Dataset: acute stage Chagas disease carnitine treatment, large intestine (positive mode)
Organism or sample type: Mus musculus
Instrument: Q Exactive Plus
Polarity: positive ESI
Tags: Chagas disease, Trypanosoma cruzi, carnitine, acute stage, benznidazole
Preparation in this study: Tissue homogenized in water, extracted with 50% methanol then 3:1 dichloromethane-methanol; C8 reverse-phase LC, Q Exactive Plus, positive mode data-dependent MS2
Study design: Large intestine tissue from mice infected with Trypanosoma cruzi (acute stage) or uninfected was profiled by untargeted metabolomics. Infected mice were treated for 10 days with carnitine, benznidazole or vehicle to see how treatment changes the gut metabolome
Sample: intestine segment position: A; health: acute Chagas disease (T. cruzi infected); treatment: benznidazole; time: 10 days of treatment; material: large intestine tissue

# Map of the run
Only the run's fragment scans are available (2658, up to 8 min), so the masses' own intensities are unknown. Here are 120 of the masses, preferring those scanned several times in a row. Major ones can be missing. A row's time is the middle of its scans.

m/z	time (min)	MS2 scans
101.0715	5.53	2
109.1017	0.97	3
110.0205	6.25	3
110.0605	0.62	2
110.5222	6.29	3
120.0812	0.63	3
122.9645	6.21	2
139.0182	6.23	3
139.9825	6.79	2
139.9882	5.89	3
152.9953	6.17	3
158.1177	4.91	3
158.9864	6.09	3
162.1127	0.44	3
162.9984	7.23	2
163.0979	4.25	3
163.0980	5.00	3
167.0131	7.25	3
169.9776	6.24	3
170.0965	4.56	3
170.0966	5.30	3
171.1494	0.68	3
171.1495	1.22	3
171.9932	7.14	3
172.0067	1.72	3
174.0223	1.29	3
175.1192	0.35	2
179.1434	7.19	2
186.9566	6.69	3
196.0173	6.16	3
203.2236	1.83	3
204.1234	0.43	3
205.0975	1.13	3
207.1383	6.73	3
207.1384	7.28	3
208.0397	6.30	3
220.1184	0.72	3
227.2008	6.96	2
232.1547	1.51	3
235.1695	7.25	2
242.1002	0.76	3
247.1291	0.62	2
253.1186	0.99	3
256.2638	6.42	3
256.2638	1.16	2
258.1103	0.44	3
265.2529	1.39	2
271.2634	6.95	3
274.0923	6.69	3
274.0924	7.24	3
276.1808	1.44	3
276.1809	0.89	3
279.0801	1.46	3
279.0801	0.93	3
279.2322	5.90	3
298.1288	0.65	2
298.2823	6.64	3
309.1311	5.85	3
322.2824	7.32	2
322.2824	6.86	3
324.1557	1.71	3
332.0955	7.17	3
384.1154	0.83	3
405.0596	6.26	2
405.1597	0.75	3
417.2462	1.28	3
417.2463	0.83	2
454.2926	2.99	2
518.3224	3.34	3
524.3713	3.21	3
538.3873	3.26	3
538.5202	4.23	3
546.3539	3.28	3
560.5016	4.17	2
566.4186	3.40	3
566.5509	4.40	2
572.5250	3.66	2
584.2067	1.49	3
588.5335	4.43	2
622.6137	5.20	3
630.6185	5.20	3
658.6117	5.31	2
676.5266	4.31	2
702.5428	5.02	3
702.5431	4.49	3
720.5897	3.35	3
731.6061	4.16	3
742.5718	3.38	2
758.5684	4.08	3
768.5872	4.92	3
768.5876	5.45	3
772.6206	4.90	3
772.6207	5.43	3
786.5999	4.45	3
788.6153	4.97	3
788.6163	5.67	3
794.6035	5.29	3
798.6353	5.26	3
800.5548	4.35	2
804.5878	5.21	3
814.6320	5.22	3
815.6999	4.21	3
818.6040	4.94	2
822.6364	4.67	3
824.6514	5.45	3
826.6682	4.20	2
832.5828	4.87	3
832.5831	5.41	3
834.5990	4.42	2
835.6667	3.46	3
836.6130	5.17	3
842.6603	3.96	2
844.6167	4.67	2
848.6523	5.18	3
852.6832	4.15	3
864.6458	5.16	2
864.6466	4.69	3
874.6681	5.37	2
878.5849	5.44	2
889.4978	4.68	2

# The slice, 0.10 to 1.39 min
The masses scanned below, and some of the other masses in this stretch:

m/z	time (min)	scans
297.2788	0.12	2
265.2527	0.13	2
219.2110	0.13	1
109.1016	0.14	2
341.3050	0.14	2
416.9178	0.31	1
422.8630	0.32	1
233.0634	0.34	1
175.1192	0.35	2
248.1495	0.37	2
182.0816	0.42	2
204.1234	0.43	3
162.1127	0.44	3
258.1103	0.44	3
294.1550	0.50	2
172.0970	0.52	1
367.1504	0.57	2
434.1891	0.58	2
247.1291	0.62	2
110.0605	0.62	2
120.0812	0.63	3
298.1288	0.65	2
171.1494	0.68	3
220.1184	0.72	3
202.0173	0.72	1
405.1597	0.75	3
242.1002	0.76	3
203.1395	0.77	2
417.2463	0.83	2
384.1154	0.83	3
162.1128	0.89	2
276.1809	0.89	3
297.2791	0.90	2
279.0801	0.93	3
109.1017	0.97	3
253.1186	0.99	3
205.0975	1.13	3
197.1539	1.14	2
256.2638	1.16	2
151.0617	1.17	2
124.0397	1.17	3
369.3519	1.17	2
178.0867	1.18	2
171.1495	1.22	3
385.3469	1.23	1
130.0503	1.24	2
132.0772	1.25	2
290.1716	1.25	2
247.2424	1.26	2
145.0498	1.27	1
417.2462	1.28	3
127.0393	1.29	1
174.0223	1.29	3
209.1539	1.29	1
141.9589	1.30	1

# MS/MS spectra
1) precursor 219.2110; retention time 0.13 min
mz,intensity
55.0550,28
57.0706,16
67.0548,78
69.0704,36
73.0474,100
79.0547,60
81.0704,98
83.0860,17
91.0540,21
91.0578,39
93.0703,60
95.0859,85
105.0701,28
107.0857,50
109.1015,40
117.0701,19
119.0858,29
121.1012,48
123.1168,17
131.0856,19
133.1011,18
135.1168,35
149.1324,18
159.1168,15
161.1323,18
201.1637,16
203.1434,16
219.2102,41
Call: Ion formula C16H27+; adduct and structure open. Estimated probability 1.00.
Fragment ions:
- 219.2102 = C16H27+ precursor
- 161.1323 = C12H17+ (C4H10 lost)
- 149.1324 = C11H17+ (C5H10 lost)
- 135.1168 = C10H15+ (C6H12 lost)
- 133.1011 = C10H13+ (C6H14 lost)
- 123.1168 = C9H15+ (C7H12 lost)
- 121.1012 = C9H13+ (C7H14 lost)
- 119.0858 = C9H11+
- 109.1015 = C8H13+
- 107.0857 = C8H11+
- 105.0701 = C8H9+
- 95.0859 = C7H11+
- 93.0703 = C7H9+
- 91.0540 = C7H7+
- 83.0860 = C6H11+
- 81.0704 = C6H9+
- 79.0547 = C6H7+
- 69.0704 = C5H9+
- 67.0548 = C5H7+
- 57.0706 = C4H9+
- 55.0550 = C4H7+
Chance of each structure for C16H28O [M+H-H2O]+:
- 0.08 1-(2-ethylcyclopropyl)undeca-2,4-dien-6-ol, CCCCCC(O)C=CC=CCC1CC1CC
- 0.04 CCC=CCC=CC=CC(O)CCCCCC (in silico)
- 0.88 something else

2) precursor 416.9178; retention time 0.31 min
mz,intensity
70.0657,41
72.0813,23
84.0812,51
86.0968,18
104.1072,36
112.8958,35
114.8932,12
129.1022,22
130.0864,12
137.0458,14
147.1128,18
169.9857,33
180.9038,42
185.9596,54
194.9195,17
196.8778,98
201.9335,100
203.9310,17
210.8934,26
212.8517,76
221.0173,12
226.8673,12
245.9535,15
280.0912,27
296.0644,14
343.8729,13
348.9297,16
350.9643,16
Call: Reads as inorganic or metal-containing ion. Estimated probability 0.65.

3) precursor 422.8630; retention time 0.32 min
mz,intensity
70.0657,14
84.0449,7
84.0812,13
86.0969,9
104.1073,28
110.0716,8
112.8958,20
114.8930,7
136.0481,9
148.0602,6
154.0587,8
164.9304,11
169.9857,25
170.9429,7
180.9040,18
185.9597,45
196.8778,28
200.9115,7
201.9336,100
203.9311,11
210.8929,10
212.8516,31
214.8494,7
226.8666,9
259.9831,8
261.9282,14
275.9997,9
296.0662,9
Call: Low-mass fragments fit 110.0716 C5H8N3+, 104.1073 C5H14NO+, 86.0969 C5H12N+, 84.0812 C5H10N+, 84.0449 C4H6NO+, 70.0657 C4H8N+. Possible markers: 104.1073 (choline).

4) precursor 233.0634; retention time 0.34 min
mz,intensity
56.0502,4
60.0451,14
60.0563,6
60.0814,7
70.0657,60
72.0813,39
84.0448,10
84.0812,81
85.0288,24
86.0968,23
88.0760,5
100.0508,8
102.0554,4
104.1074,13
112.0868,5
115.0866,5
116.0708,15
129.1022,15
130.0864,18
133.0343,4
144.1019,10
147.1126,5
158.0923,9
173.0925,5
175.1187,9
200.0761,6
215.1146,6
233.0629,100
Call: Low-mass fragments fit 102.0554 C4H8NO2+, 100.0508 C3H6N3O+, 84.0448 C4H6NO+, 70.0657 C4H8N+, 60.0451 C2H6NO+, 56.0502 C3H6N+. Possible markers: 70.0657 (proline immonium).

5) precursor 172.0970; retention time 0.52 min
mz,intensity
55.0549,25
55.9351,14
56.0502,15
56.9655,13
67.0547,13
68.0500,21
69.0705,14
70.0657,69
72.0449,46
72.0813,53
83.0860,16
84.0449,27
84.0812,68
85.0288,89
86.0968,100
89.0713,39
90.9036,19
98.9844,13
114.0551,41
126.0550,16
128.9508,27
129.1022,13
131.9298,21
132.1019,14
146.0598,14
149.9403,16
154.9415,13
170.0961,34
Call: C8H14NO3+; most likely C8H13NO3 as [M+H]+. No structure assigned. Estimated probability 0.75.
Fragment ions:
- 126.0550 = C6H8NO2+ (C2H6O lost)
- 114.0551 = C5H8NO2+ (C3H6O lost)
- 86.0968 = C5H12N+ (C3H2O3 lost)
- 85.0288 = C4H5O2+ (C4H9NO lost)
- 84.0812 = C5H10N+ (C3H4O3 lost)
- 84.0449 = C4H6NO+ (C4H8O2 lost)
- 83.0860 = C6H11+ (C2H3NO3 lost)
- 72.0813 = C4H10N+
- 72.0449 = C3H6NO+
- 70.0657 = C4H8N+
- 69.0705 = C5H9+
- 68.0500 = C4H6N+
- 67.0547 = C5H7+
- 56.0502 = C3H6N+
- 55.0549 = C4H7+

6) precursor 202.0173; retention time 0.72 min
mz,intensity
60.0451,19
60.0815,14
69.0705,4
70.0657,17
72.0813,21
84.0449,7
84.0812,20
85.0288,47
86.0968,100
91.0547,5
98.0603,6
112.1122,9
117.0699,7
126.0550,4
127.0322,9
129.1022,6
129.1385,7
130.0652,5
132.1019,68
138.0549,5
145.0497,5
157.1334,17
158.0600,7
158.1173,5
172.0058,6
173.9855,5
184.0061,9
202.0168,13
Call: Low-mass fragments fit 98.0603 C5H8NO+, 85.0288 C4H5O2+, 84.0449 C4H6NO+, 60.0451 C2H6NO+. Possible markers: 85.0288 (the acylcarnitine marker).

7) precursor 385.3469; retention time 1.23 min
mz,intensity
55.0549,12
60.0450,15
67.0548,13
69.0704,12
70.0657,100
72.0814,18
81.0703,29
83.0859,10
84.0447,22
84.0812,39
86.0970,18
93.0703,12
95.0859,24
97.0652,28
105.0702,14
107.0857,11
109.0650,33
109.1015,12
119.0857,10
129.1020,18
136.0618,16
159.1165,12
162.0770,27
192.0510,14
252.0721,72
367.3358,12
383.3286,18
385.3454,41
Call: Neutral losses: H2O to 367.3358. Low-mass fragments fit 159.1165 C12H15+, 119.0857 C9H11+, 109.1015 C8H13+, 109.0650 C7H9O+, 107.0857 C8H11+, 105.0702 C8H9+, 97.0652 C6H9O+, 95.0859 C7H11+, 93.0703 C7H9+, 86.0970 C5H12N+, 84.0812 C5H10N+, 84.0447 C4H6NO+, 83.0859 C6H11+, 81.0703 C6H9+, 72.0814 C4H10N+, 70.0657 C4H8N+, 69.0704 C5H9+, 67.0548 C5H7+, 60.0450 C2H6NO+, 55.0549 C4H7+. Possible markers: 86.0970 (leucine or isoleucine immonium), 84.0812 (lysine or pipecolate immonium), 84.0447 (glutamate or glutamine fragment).

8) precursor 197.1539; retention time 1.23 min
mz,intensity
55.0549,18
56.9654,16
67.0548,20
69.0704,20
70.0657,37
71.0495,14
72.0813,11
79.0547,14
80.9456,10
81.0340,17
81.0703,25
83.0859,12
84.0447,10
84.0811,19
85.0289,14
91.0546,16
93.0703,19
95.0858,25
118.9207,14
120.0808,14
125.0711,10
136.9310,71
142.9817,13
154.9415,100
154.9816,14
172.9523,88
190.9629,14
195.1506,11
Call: Low-mass fragments fit 95.0858 C7H11+, 93.0703 C7H9+, 85.0289 C4H5O2+, 83.0859 C6H11+, 81.0703 C6H9+, 81.0340 C5H5O+, 79.0547 C6H7+, 71.0495 C4H7O+, 69.0704 C5H9+, 67.0548 C5H7+, 55.0549 C4H7+.

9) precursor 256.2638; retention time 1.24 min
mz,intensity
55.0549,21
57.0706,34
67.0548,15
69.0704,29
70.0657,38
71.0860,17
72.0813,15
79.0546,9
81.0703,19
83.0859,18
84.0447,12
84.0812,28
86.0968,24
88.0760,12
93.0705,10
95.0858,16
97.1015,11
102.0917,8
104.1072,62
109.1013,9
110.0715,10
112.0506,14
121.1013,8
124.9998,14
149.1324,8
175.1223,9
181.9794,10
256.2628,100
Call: C16H34NO+; most likely C16H33NO as [M+H]+. No structure assigned. A better scan would help confirm this. Estimated probability 0.70.
Fragment ions:
- 256.2628 = C16H34NO+ precursor
- 121.1013 = C9H13+
- 109.1013 = C8H13+
- 104.1072 = C5H14NO+
- 102.0917 = C5H12NO+
- 97.1015 = C7H13+
- 95.0858 = C7H11+
- 93.0705 = C7H9+
- 88.0760 = C4H10NO+
- 86.0968 = C5H12N+
- 84.0812 = C5H10N+
- 83.0859 = C6H11+
- 81.0703 = C6H9+
- 79.0546 = C6H7+
- 72.0813 = C4H10N+
- 71.0860 = C5H11+
- 70.0657 = C4H8N+
- 69.0704 = C5H9+
- 67.0548 = C5H7+
- 57.0706 = C4H9+
- 55.0549 = C4H7+
Chance of each structure for C16H33NO [M+H]+:
- 0.21 Palmitamide, CCCCCCCCCCCCCCCC(N)=O
- 0.79 something else

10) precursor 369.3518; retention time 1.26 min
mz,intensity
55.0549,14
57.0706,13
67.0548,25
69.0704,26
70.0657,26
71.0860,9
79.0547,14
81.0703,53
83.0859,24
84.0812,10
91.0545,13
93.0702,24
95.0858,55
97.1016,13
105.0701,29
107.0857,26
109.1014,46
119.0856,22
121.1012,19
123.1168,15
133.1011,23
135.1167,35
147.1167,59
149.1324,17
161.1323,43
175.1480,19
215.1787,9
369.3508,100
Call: Low-mass fragments fit 161.1323 C12H17+, 149.1324 C11H17+, 147.1167 C11H15+, 135.1167 C10H15+, 133.1011 C10H13+, 123.1168 C9H15+, 121.1012 C9H13+, 119.0856 C9H11+, 109.1014 C8H13+, 107.0857 C8H11+, 105.0701 C8H9+, 97.1016 C7H13+, 95.0858 C7H11+, 93.0702 C7H9+, 91.0545 C7H7+, 84.0812 C5H10N+, 83.0859 C6H11+, 81.0703 C6H9+, 79.0547 C6H7+, 71.0860 C5H11+, 70.0657 C4H8N+, 69.0704 C5H9+, 67.0548 C5H7+, 57.0706 C4H9+, 55.0549 C4H7+. Possible markers: 91.0545 (benzyl or tropylium), 84.0812 (lysine or pipecolate immonium), 70.0657 (proline immonium).

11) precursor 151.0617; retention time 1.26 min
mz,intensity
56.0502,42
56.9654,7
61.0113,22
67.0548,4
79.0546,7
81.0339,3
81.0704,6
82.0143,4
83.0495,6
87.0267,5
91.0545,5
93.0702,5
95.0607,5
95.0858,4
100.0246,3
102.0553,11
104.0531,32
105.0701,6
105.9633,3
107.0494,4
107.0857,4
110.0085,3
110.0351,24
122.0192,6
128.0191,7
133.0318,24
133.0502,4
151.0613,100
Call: Ion formula C6H7N4O+; adduct and structure open.

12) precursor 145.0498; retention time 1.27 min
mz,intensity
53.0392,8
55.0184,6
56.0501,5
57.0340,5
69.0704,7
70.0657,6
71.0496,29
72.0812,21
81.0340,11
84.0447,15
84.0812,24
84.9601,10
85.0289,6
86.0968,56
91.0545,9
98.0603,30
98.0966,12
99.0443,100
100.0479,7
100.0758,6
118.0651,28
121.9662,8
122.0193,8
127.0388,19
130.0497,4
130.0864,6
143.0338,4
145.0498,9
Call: Neutral losses: H2O to 127.0388, CH2O2 to 99.0443, CH2O2 + H2O to 81.0340, C2H2O3 to 71.0496. Low-mass fragments fit 99.0443 C5H7O2+, 91.0545 C7H7+, 85.0289 C4H5O2+, 84.0447 C4H6NO+, 81.0340 C5H5O+, 71.0496 C4H7O+, 69.0704 C5H9+, 55.0184 C3H3O+, 53.0392 C4H5+. Possible markers: 84.0447 (glutamate or glutamine fragment).

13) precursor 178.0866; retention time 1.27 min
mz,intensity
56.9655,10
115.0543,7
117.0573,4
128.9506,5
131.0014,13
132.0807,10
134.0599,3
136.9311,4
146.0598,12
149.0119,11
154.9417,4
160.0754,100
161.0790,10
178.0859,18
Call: [M+H]+ of C10H11NO2, probably 5-Hydroxytryptophol, OCCc1c[nH]c2ccc(O)cc12. Estimated probability 0.82. Class: Indoles and derivatives.
Fragment ions:
- 178.0859 = C10H12NO2+ precursor
- 160.0754 = C10H10NO+ (H2O lost)
- 146.0598 = C9H8NO+ (CH4O lost)
- 132.0807 = C9H10N+ (CH2O2 lost)
- 115.0543 = C9H7+ (CH5NO2 lost)
Chance of each structure for C10H11NO2 [M+H]+:
- 0.82 5-Hydroxytryptophol, OCCc1c[nH]c2ccc(O)cc12
- 0.18 something else

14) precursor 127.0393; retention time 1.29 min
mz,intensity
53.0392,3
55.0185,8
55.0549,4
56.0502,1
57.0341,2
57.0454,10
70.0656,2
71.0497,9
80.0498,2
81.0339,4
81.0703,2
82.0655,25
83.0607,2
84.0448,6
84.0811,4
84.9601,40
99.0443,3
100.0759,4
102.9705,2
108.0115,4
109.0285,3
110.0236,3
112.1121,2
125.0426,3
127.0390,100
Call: Neutral losses: CH2O2 to 81.0339. Low-mass fragments fit 99.0443 C5H7O2+, 81.0339 C5H5O+, 71.0497 C4H7O+, 57.0454 C2H5N2+, 57.0341 C3H5O+, 55.0549 C4H7+, 55.0185 C3H3O+, 53.0392 C4H5+.

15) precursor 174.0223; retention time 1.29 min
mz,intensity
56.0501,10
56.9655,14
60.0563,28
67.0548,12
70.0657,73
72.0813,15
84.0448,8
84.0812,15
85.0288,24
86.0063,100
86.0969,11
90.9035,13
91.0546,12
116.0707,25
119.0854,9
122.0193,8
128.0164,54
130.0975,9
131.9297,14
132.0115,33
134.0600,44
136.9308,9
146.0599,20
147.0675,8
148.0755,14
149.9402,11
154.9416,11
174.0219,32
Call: Tentative composition C6H8NO3S+. This spectrum alone may not be enough to confirm it. Estimated probability 0.79.
Fragment ions:
- 174.0219 = C6H8NO3S+ precursor
- 132.0115 = C4H6NO2S+ (C2H2O lost)
- 128.0164 = C5H6NOS+ (CH2O2 lost)
- 86.0063 = C3H4NS+ (C3H4O3 lost)
- 85.0288 = C4H5O2+ (C2H3NOS lost)
- 84.0448 = C4H6NO+ (C2H2O2S lost)
- 70.0657 = C4H8N+
- 67.0548 = C5H7+
- 56.0501 = C3H6N+
Chance of each structure for C6H7NO3S [M+H]+:
- 0.12 7-oxo-4-thia-1-azabicyclo[3.2.0]heptane-2-carboxylic acid, O=C(O)C1CSC2CC(=O)N21
- 0.12 CC(=O)C1=NC(C(=O)O)CS1 (in silico)
- 0.03 7-oxo-4-thia-1-azabicyclo[3.2.0]heptane-3-carboxylic acid, O=C(O)C1CN2C(=O)CC2S1
- 0.73 something else

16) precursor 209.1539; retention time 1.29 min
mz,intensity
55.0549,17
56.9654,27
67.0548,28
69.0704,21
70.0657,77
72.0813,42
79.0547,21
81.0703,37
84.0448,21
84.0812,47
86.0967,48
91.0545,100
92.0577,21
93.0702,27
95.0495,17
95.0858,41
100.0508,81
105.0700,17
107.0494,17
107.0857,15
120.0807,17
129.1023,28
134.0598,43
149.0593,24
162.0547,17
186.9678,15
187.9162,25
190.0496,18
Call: Low-mass fragments fit 107.0857 C8H11+, 107.0494 C7H7O+, 105.0700 C8H9+, 95.0858 C7H11+, 95.0495 C6H7O+, 93.0702 C7H9+, 91.0545 C7H7+, 86.0967 C5H12N+, 81.0703 C6H9+, 79.0547 C6H7+, 72.0813 C4H10N+, 69.0704 C5H9+, 67.0548 C5H7+, 55.0549 C4H7+. Possible markers: 91.0545 (benzyl or tropylium), 86.0967 (leucine or isoleucine immonium).

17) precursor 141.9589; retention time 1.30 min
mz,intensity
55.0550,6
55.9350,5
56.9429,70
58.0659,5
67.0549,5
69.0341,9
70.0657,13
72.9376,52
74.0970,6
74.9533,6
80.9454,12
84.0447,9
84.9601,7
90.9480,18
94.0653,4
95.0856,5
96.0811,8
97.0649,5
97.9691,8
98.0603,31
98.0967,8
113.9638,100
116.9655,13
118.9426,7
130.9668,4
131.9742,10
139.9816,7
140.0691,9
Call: Likely iron adduct ion: FeC3H4NO2+. Estimated probability 0.97.

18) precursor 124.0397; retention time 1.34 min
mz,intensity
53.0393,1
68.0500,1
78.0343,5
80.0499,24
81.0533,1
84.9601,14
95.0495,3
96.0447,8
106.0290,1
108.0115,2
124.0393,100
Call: Likely nicotinic acid, O=C(O)c1cccnc1 or a close isomer (C6H5NO2, [M+H]+). Estimated probability 0.71. Class: Pyridines and derivatives.
Fragment ions:
- 124.0393 = C6H6NO2+ precursor
- 106.0290 = C6H4NO+ (H2O lost)
- 96.0447 = C5H6NO+ (CO lost)
- 80.0499 = C5H6N+ (CO2 lost)
- 78.0343 = C5H4N+ (CH2O2 lost)
Chance of each structure for C6H5NO2 [M+H]+:
- 0.46 nicotinic acid, O=C(O)c1cccnc1
- 0.54 something else

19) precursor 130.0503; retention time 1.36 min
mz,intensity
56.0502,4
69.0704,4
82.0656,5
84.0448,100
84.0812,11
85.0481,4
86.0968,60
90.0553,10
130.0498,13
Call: Likely Pyroglutamic acid, O=C1CCC(C(=O)O)N1 or a close isomer (C5H7NO3, [M+H]+). Estimated probability 0.77. Class: Carboxylic acids and derivatives.
Fragment ions:
- 130.0498 = C5H8NO3+ precursor
- 84.0448 = C4H6NO+ (CH2O2 lost)
Chance of each structure for C5H7NO3 [M+H]+:
- 0.39 Pyroglutamic acid, O=C1CCC(C(=O)O)N1
- 0.03 4-hydroxy-2,3-dihydro-1H-pyrrole-2-carboxylic acid, O=C(O)C1CC(O)=CN1
- 0.58 something else

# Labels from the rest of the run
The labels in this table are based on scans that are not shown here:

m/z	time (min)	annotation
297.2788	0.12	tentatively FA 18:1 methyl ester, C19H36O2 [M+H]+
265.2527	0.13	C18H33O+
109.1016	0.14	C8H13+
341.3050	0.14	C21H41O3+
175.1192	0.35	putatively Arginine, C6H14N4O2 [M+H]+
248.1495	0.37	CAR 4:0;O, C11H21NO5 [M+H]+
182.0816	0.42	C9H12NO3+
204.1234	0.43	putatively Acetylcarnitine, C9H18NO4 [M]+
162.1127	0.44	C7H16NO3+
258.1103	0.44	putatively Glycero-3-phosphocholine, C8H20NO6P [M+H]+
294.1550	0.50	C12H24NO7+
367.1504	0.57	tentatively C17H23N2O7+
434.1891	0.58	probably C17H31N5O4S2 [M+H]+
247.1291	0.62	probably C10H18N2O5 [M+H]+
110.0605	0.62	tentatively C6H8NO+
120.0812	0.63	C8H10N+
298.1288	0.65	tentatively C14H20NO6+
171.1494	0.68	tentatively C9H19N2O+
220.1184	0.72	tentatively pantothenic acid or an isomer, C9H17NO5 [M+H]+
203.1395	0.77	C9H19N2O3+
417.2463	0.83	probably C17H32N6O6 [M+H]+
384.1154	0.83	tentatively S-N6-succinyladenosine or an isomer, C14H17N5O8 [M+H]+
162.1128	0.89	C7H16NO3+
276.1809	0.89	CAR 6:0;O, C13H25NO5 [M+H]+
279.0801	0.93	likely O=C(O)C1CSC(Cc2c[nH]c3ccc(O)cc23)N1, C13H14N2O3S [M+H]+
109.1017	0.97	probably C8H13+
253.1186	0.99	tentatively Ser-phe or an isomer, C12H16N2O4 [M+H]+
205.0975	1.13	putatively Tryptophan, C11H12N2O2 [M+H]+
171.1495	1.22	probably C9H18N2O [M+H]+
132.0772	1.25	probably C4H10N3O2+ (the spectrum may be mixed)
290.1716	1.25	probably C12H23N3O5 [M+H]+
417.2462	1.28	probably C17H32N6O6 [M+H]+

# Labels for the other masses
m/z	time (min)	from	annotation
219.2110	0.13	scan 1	C16H27+
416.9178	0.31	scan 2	probably an inorganic or metal-containing ion
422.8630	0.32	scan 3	unassigned
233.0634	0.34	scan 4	unassigned
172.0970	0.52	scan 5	probably C8H13NO3 [M+H]+
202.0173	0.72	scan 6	unassigned
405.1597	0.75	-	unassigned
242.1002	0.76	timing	probably [M+Na]+ of the molecule that gives 220.1184 (tentatively pantothenic acid or an isomer)
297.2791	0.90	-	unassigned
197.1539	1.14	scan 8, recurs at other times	unassigned (perhaps background, or a peak's tail)
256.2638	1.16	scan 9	probably C16H33NO [M+H]+
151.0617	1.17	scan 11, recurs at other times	probably C6H7N4O+ (perhaps background, or a peak's tail)
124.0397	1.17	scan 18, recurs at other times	likely nicotinic acid or an isomer, C6H5NO2 [M+H]+ (perhaps background, or a peak's tail)
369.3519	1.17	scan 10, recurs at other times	unassigned (perhaps background, or a peak's tail)
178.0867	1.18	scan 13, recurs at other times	likely 5-Hydroxytryptophol, C10H11NO2 [M+H]+ (perhaps background, or a peak's tail)
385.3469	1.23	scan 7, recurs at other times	unassigned (perhaps background, or a peak's tail)
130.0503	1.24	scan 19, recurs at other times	likely Pyroglutamic acid or an isomer, C5H7NO3 [M+H]+ (perhaps background, or a peak's tail)
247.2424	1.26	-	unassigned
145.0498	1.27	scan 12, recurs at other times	unassigned (perhaps background, or a peak's tail)
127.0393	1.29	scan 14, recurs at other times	unassigned (perhaps background, or a peak's tail)
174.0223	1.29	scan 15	tentatively C6H8NO3S+
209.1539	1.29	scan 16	unassigned
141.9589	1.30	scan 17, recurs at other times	probably an iron adduct ion (perhaps background, or a peak's tail)

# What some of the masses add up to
- At 0.72 min, 2 masses probably come from one molecule, tentatively pantothenic acid or an isomer (C9H17NO5): 220.1184 [M+H]+ and 242.1002 [M+Na]+.